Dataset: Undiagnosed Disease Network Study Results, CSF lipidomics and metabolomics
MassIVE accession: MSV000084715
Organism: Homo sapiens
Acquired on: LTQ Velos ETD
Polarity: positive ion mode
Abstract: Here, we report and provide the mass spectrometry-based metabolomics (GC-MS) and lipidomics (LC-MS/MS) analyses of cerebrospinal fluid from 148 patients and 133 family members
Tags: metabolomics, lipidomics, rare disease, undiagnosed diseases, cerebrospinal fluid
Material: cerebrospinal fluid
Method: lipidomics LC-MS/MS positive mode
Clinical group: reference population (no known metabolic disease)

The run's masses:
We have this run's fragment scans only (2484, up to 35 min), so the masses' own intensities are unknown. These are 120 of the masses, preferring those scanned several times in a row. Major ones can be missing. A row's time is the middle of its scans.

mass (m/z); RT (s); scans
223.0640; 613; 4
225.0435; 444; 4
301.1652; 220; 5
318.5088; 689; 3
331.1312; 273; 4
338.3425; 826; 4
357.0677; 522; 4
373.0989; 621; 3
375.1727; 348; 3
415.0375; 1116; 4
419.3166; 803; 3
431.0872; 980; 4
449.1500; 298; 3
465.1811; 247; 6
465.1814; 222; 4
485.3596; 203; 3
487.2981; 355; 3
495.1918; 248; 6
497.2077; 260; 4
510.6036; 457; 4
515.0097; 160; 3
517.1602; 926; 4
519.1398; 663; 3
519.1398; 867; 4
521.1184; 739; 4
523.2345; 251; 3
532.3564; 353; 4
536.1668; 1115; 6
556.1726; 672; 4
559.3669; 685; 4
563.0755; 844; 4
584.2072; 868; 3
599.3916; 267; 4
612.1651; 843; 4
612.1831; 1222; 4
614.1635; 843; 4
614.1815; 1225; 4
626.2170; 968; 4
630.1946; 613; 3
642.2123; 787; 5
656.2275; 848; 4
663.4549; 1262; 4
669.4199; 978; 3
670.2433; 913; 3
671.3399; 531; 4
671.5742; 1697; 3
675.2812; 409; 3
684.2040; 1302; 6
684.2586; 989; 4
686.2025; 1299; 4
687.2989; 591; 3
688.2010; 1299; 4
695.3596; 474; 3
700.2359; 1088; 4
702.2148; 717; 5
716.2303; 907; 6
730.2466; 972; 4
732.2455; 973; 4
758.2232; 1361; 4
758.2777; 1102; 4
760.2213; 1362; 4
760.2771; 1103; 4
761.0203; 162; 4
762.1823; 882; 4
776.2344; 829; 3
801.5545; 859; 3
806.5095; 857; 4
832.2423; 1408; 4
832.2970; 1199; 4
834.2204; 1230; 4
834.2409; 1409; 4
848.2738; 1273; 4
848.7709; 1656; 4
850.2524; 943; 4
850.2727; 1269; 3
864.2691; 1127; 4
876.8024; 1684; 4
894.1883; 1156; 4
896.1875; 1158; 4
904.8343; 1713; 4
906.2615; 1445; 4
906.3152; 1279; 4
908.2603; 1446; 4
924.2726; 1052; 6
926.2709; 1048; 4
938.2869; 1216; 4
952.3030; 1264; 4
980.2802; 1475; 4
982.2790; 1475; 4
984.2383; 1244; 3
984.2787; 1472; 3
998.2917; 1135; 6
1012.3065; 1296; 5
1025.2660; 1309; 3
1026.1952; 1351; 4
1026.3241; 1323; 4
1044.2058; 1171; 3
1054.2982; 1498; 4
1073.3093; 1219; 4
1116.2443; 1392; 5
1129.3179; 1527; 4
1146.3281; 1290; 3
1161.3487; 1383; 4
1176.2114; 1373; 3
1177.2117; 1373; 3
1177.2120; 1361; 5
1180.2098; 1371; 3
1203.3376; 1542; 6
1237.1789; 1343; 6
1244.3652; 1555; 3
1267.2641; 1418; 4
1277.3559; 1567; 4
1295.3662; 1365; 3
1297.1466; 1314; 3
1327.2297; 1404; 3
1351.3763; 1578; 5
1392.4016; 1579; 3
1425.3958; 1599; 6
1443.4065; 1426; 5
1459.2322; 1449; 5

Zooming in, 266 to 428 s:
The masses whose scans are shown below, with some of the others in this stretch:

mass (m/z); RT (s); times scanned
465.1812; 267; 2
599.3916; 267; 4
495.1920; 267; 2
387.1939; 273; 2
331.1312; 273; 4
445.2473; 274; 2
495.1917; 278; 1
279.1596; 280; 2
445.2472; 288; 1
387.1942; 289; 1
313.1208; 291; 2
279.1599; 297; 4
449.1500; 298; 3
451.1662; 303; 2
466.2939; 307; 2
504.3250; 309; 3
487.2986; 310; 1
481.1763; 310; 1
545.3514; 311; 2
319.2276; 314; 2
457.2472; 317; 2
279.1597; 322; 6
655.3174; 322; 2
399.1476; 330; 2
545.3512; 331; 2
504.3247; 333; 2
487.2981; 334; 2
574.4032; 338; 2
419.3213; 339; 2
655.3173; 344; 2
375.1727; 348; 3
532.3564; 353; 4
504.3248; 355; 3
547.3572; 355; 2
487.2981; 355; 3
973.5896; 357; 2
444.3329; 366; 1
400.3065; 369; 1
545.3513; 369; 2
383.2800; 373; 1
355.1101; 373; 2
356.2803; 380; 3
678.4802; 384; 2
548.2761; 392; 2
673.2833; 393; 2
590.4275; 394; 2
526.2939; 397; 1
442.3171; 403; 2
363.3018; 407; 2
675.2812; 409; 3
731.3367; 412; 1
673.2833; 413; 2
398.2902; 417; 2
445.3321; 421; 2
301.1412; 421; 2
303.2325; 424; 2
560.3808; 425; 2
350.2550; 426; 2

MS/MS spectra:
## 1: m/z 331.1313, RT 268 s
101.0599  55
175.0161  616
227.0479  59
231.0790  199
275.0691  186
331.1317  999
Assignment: Ion formula probably C15H24O6P+. Estimated probability 0.50.
Peak assignments: 331.1317 C15H24O6P+ (precursor) | 275.0691 C11H16O6P+ (C4H8 lost) | 231.0790 C10H16O4P+ | 227.0479 C10H12O4P+ | 175.0161 C6H8O4P+ | 101.0599 C5H9O2+
Structure candidates for C15H23O6P [M+H]+, most likely first: CCCCOP(=O)(OCC1(CO)COC1)Oc1ccccc1 (in silico) 15% | other 85%

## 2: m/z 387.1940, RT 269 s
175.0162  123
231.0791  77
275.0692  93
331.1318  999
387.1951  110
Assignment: Formula candidates: C19H32O6P+, score 0.54. Top candidate: [M+H]+ of C19H31O6P. Assuming C19H32O6P+: peaks explained: 331.1318 C15H24O6P+, 275.0692 C11H16O6P+, 231.0791 C10H16O4P+, 175.0162 C6H8O4P+. Mass differences fit C4H8 to 331.1318.

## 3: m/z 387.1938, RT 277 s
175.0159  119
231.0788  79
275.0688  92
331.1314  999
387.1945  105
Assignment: Formula candidates: C19H32O6P+, score 0.57; C24H28NaO3+, score 0.09. Top candidate: [M+H]+ of C19H31O6P. Assuming C19H32O6P+: fragments: 331.1314 C15H24O6P+, 275.0688 C11H16O6P+, 231.0788 C10H16O4P+, 175.0159 C6H8O4P+. Mass differences fit C4H8 to 331.1314.

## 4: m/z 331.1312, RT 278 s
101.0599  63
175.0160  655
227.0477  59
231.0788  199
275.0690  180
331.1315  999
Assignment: Ion formula probably C15H24O6P+. Estimated probability 0.50.
Peak assignments: 331.1315 C15H24O6P+ (precursor) | 275.0690 C11H16O6P+ (C4H8 lost) | 231.0788 C10H16O4P+ | 227.0477 C10H12O4P+ | 175.0160 C6H8O4P+ | 101.0599 C5H9O2+
Structure candidates for C15H23O6P [M+H]+, most likely first: CCCCOP(=O)(OCC1(CO)COC1)Oc1ccccc1 (in silico) 15% | other 85%

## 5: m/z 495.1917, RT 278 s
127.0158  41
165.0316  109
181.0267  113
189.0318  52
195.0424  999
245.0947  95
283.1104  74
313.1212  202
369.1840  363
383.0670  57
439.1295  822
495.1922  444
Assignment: Formula candidates: C21H37O9P2+, score 0.85. Top candidate: [M+H]+ of C21H36O9P2. Assuming C21H37O9P2+: fragment formulas: 439.1295 C17H29O9P2+, 383.0670 C13H21O9P2+, 369.1840 C19H30O5P+, 313.1212 C15H22O5P+, 283.1104 C14H20O4P+, 245.0947 C11H18O4P+, 195.0424 C6H12O5P+, 189.0318 C7H10O4P+, 181.0267 C5H10O5P+, 165.0316 C5H10O4P+, 127.0158 C2H8O4P+. Mass differences fit C4H8 to 439.1295.

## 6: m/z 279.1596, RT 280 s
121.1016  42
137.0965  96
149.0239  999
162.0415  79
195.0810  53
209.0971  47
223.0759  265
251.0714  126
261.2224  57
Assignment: Likely formula C16H22O4 ([M+H]+, ion C16H23O4+). Estimated probability 0.93. Likely class: Benzene and substituted derivatives. This scan alone may not settle the call.
Peak assignments: 209.0971 C15H13O+ | 195.0810 C14H11O+ | 149.0239 C8H5O3+ | 137.0965 C9H13O+ | 121.1016 C9H13+
Structure candidates for C16H22O4 [M+H]+, most likely first: Dibutyl phthalate, CCCCOC(=O)c1ccccc1C(=O)OCCCC 25% | Diisobutyl phthalate, CC(C)COC(=O)c1ccccc1C(=O)OCC(C)C 10% | Octyl hydrogen phthalate, CCCCCCCCOC(=O)c1ccccc1C(=O)O 9% | MEHP, CCCCC(CC)COC(=O)c1ccccc1C(=O)O 8% | other 48%

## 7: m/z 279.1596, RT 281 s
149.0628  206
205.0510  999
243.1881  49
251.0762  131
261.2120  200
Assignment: Ion formula probably C16H23O4+. Some main peaks are unassigned, so the spectrum may be mixed.

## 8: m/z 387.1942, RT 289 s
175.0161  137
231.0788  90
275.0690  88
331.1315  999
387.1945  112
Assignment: Formula candidates: C19H32O6P+, score 0.48. Mass differences fit C4H8 to 331.1315.

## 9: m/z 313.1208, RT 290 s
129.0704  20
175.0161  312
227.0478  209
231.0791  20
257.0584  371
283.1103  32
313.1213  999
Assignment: Formula candidates: C15H22O5P+, score 0.68; C20H18NaO2+, score 0.12; C16H22ClO4+, score 0.09. Top candidate: [M+H]+ of C15H21O5P. Assuming C15H22O5P+: fragment formulas: 283.1103 C14H20O4P+, 257.0584 C11H14O5P+, 231.0791 C10H16O4P+, 227.0478 C10H12O4P+, 175.0161 C6H8O4P+, 129.0704 C10H9+. Mass differences fit C4H8 to 257.0584.

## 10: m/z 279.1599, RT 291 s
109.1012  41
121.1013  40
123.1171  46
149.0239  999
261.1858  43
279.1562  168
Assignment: Likely formula C16H22O4 ([M+H]+, ion C16H23O4+). Estimated probability 0.95. Likely class: Benzene and substituted derivatives.
Peak assignments: 149.0239 C8H5O3+ | 123.1171 C9H15+ | 121.1013 C9H13+ | 109.1012 C8H13+

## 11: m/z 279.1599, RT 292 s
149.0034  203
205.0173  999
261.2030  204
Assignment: Ion formula C16H23O4+; adduct and structure open. This scan alone may not settle the call. Some main peaks are unassigned, so the spectrum may be mixed.

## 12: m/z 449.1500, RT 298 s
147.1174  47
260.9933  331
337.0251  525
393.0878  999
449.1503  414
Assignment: Formula candidates: C19H31O8P2+, score 0.44; C24H27NaO5P+, score 0.11. Mass differences fit C4H8 to 393.0878.

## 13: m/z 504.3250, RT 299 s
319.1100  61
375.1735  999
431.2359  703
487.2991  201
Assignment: Ion formula probably C29H47NO4P+. Estimated probability 0.59.
Peak assignments: 487.2991 C29H44O4P+ (NH3 lost) | 431.2359 C25H36O4P+ (C4H11N lost) | 375.1735 C21H28O4P+ | 319.1100 C17H20O4P+
Structure candidates for C29H43O4P [M+NH4]+, most likely first: CC(C)(C)c1cc2c(c(C(C)(C)C)c1)OP(=O)(O)Oc1c(cc(C(C)(C)C)cc1C(C)(C)C)C2 47% | other 53%

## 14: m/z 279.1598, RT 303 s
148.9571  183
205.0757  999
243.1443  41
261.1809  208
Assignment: Ion formula C16H23O4+; adduct and structure open. This scan alone may not settle the call. Some main peaks are unassigned, so the spectrum may be mixed.

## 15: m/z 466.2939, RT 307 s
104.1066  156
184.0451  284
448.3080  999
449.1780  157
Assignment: Ion formula C22H45NO7P+; adduct and structure open. This scan alone may not settle the call. Some main peaks are unassigned, so the spectrum may be mixed.

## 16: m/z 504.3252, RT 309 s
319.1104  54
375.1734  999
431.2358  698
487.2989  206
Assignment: Ion formula probably C29H47NO4P+. Estimated probability 0.59.
Peak assignments: 487.2989 C29H44O4P+ (NH3 lost) | 431.2358 C25H36O4P+ (C4H11N lost) | 375.1734 C21H28O4P+ | 319.1104 C17H20O4P+
Structure candidates for C29H43O4P [M+NH4]+, most likely first: CC(C)(C)c1cc2c(c(C(C)(C)C)c1)OP(=O)(O)Oc1c(cc(C(C)(C)C)cc1C(C)(C)C)C2 47% | other 53%

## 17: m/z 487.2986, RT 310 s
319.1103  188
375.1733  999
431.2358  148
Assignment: [M+H]+ of C29H43O4P; best candidate, uncertain: CC(C)(C)c1cc2c(c(C(C)(C)C)c1)OP(=O)(O)Oc1c(cc(C(C)(C)C)cc1C(C)(C)C)C2. Estimated probability 0.54. Likely class: Organic phosphoric acids and derivatives.
Peak assignments: 431.2358 C25H36O4P+ (C4H8 lost) | 375.1733 C21H28O4P+ | 319.1103 C17H20O4P+
Structure candidates for C29H43O4P [M+H]+, most likely first: CC(C)(C)c1cc2c(c(C(C)(C)C)c1)OP(=O)(O)Oc1c(cc(C(C)(C)C)cc1C(C)(C)C)C2 54% | CC(C)(C)c1ccc2c(C(C)(C)C)c1Cc1c(C(C)(C)C)ccc(c1C(C)(C)C)OP(=O)(O)O2 4% | COP1(=O)Oc2c(cc(C(C)(C)C)cc2C(C)(C)C)-c2cc(C(C)(C)C)cc(C(C)(C)C)c2O1 4% | CC(C)(C)c1cc2c(c(C(C)(C)C)c1)Cc1c(cc(C(C)(C)C)cc1C(C)(C)C)OP(=O)(O)O2 4% | other 34%

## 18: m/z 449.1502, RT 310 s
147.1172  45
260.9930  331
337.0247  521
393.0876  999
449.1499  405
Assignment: Formula candidates: C19H31O8P2+, score 0.32; C24H27NaO5P+, score 0.09. Mass differences fit C4H8 to 393.0876.

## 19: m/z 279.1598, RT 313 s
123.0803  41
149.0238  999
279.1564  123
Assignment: Tentatively Dibutyl phthalate, CCCCOC(=O)c1ccccc1C(=O)OCCCC or a related isomer (C16H22O4, [M+H]+). Estimated probability 0.50. Likely class: Benzene and substituted derivatives.
Peak assignments: 149.0238 C8H5O3+ | 123.0803 C8H11O+

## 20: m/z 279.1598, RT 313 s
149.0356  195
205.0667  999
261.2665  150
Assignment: Ion formula C16H23O4+; adduct and structure open. This scan alone may not settle the call. Some main peaks are unassigned, so the spectrum may be mixed.

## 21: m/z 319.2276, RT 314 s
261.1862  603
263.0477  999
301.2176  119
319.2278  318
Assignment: Ion formula C20H31O3+; adduct and structure open.

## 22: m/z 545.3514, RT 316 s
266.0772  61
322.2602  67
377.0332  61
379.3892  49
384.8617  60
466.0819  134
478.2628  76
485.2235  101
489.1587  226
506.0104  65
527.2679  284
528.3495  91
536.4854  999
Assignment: Ion formula probably C31H50N2O4P+. Another ion of the same compound would help confirm this. Some main peaks are unassigned, so the spectrum may be mixed.

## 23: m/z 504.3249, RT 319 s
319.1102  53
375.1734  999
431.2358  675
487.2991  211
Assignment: Elutes with scan 17, and the two masses fit one molecule, C29H43O4P, as [M+H]+ there and [M+NH4]+ here. The ion is then C29H47NO4P+.
Peak assignments: 487.2991 C29H44O4P+ (NH3 lost) | 431.2358 C25H36O4P+ (C4H11N lost) | 375.1734 C21H28O4P+ | 319.1102 C17H20O4P+
Structure candidates for C29H43O4P [M+NH4]+, most likely first: CC(C)(C)c1cc2c(c(C(C)(C)C)c1)OP(=O)(O)Oc1c(cc(C(C)(C)C)cc1C(C)(C)C)C2 47% | other 53%

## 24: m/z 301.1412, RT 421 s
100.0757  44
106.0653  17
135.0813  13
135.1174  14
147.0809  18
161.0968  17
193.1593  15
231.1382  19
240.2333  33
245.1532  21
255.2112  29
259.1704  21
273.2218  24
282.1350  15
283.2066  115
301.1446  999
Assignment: Ion formula C16H22NaO4+; adduct and structure open. Another ion of the same compound would help confirm this.

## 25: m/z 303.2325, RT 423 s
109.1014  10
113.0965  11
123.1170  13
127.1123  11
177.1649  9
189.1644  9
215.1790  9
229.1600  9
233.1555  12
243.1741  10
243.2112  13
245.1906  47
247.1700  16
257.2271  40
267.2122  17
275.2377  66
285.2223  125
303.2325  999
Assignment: Ion formula C20H31O2+; adduct and structure open. This scan alone may not settle the call. Estimated probability 0.95.
Peak assignments: 303.2325 C20H31O2+ (precursor) | 285.2223 C20H29O+ (H2O lost) | 275.2377 C19H31O+ (CO lost) | 267.2122 C20H27+ (2 H2O lost) | 257.2271 C19H29+ (CH2O2 lost) | 247.1700 C16H23O2+ (C4H8 lost) | 245.1906 C17H25O+ (C3H6O lost) | 243.2112 C18H27+ (C2H4O2 lost) | 243.1741 C17H23O+ (C3H8O lost) | 229.1600 C16H21O+ (C4H10O lost) | 189.1644 C14H21+ | 177.1649 C13H21+ | 127.1123 C8H15O+ | 123.1170 C9H15+ | 113.0965 C7H13O+ | 109.1014 C8H13+

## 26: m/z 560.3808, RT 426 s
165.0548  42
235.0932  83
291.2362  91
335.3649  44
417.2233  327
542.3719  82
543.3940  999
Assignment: Ion formula probably C29H54NO9+. This scan alone may not settle the call. Some main peaks are unassigned, so the spectrum may be mixed.

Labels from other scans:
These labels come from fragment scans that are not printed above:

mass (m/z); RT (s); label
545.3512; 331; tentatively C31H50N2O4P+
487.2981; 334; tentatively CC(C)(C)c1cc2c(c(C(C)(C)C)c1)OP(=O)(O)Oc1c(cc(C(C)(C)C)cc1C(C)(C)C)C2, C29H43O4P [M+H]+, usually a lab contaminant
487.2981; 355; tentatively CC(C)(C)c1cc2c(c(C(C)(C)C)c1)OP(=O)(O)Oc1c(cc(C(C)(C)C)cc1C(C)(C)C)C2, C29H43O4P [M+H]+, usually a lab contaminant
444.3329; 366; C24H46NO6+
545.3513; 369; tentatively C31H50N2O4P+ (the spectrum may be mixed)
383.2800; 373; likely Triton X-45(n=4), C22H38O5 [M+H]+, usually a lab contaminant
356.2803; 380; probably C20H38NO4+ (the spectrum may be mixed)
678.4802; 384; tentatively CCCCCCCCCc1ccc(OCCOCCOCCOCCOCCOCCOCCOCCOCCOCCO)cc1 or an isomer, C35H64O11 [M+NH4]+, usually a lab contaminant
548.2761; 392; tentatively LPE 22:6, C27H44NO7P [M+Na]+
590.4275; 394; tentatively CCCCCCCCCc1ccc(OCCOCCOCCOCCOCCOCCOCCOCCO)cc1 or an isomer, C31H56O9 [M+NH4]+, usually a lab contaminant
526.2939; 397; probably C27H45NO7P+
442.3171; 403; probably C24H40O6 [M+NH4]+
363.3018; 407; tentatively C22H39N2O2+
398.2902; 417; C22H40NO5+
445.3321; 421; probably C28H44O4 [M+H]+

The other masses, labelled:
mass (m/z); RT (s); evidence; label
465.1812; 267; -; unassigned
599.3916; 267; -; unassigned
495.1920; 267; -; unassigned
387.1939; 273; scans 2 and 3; unassigned
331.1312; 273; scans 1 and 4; tentatively C15H24O6P+
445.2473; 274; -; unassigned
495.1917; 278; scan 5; unassigned
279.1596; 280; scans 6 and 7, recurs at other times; probably C16H22O4 [M+H]+ (perhaps background, or a peak's tail)
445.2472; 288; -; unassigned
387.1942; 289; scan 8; unassigned
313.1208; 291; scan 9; unassigned
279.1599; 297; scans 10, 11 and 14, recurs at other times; probably C16H22O4 [M+H]+ (perhaps background, or a peak's tail)
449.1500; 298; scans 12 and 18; unassigned
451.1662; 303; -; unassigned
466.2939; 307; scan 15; probably C22H45NO7P+ (the spectrum may be mixed)
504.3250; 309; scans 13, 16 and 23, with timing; probably [M+NH4]+ of the molecule that gives 487.2986 (C29H43O4P), usually a lab contaminant
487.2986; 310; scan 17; tentatively CC(C)(C)c1cc2c(c(C(C)(C)C)c1)OP(=O)(O)Oc1c(cc(C(C)(C)C)cc1C(C)(C)C)C2, C29H43O4P [M+H]+, usually a lab contaminant
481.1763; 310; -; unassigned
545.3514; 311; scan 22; tentatively C31H50N2O4P+ (the spectrum may be mixed)
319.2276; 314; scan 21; probably C20H31O3+
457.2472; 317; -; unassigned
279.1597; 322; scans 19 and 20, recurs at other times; tentatively Dibutyl phthalate or an isomer, C16H22O4 [M+H]+, usually a lab contaminant (perhaps background, or a peak's tail)
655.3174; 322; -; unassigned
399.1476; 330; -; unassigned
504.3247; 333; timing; probably [M+NH4]+ of the molecule that gives 487.2981 (C29H43O4P), usually a lab contaminant
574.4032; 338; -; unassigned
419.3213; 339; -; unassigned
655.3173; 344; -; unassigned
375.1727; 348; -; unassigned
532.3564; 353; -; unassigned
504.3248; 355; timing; probably [M+NH4]+ of the molecule that gives 487.2981 (C29H43O4P), usually a lab contaminant
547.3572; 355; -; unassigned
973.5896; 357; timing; probably [2M+H]+ of the molecule that gives 487.2981 (C29H43O4P), usually a lab contaminant
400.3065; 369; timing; probably [M+NH4]+ of the molecule that gives 383.2800 (likely Triton X-45(n=4)), usually a lab contaminant
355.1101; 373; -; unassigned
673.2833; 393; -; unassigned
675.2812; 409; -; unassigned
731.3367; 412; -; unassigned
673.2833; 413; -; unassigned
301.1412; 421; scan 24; probably C16H22NaO4+
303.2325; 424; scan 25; probably C20H31O2+
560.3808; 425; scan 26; tentatively C29H54NO9+ (the spectrum may be mixed)
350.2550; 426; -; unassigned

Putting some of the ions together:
- At 310 s, 2 masses probably come from one molecule, tentatively CC(C)(C)c1cc2c(c(C(C)(C)C)c1)OP(=O)(O)Oc1c(cc(C(C)(C)C)cc1C(C)(C)C)C2 (C29H43O4P), usually a lab contaminant: 487.2986 [M+H]+ and 504.3250 [M+NH4]+.
- At 334 s, 2 masses probably come from one molecule, tentatively CC(C)(C)c1cc2c(c(C(C)(C)C)c1)OP(=O)(O)Oc1c(cc(C(C)(C)C)cc1C(C)(C)C)C2 (C29H43O4P), usually a lab contaminant: 487.2981 [M+H]+ and 504.3247 [M+NH4]+.
- At 355 s, 3 masses probably come from one molecule, tentatively CC(C)(C)c1cc2c(c(C(C)(C)C)c1)OP(=O)(O)Oc1c(cc(C(C)(C)C)cc1C(C)(C)C)C2 (C29H43O4P), usually a lab contaminant: 487.2981 [M+H]+, 504.3248 [M+NH4]+ and 973.5896 [2M+H]+.
- At 373 s, 2 masses probably come from one molecule, likely Triton X-45(n=4) (C22H38O5), usually a lab contaminant: 383.2800 [M+H]+ and 400.3065 [M+NH4]+.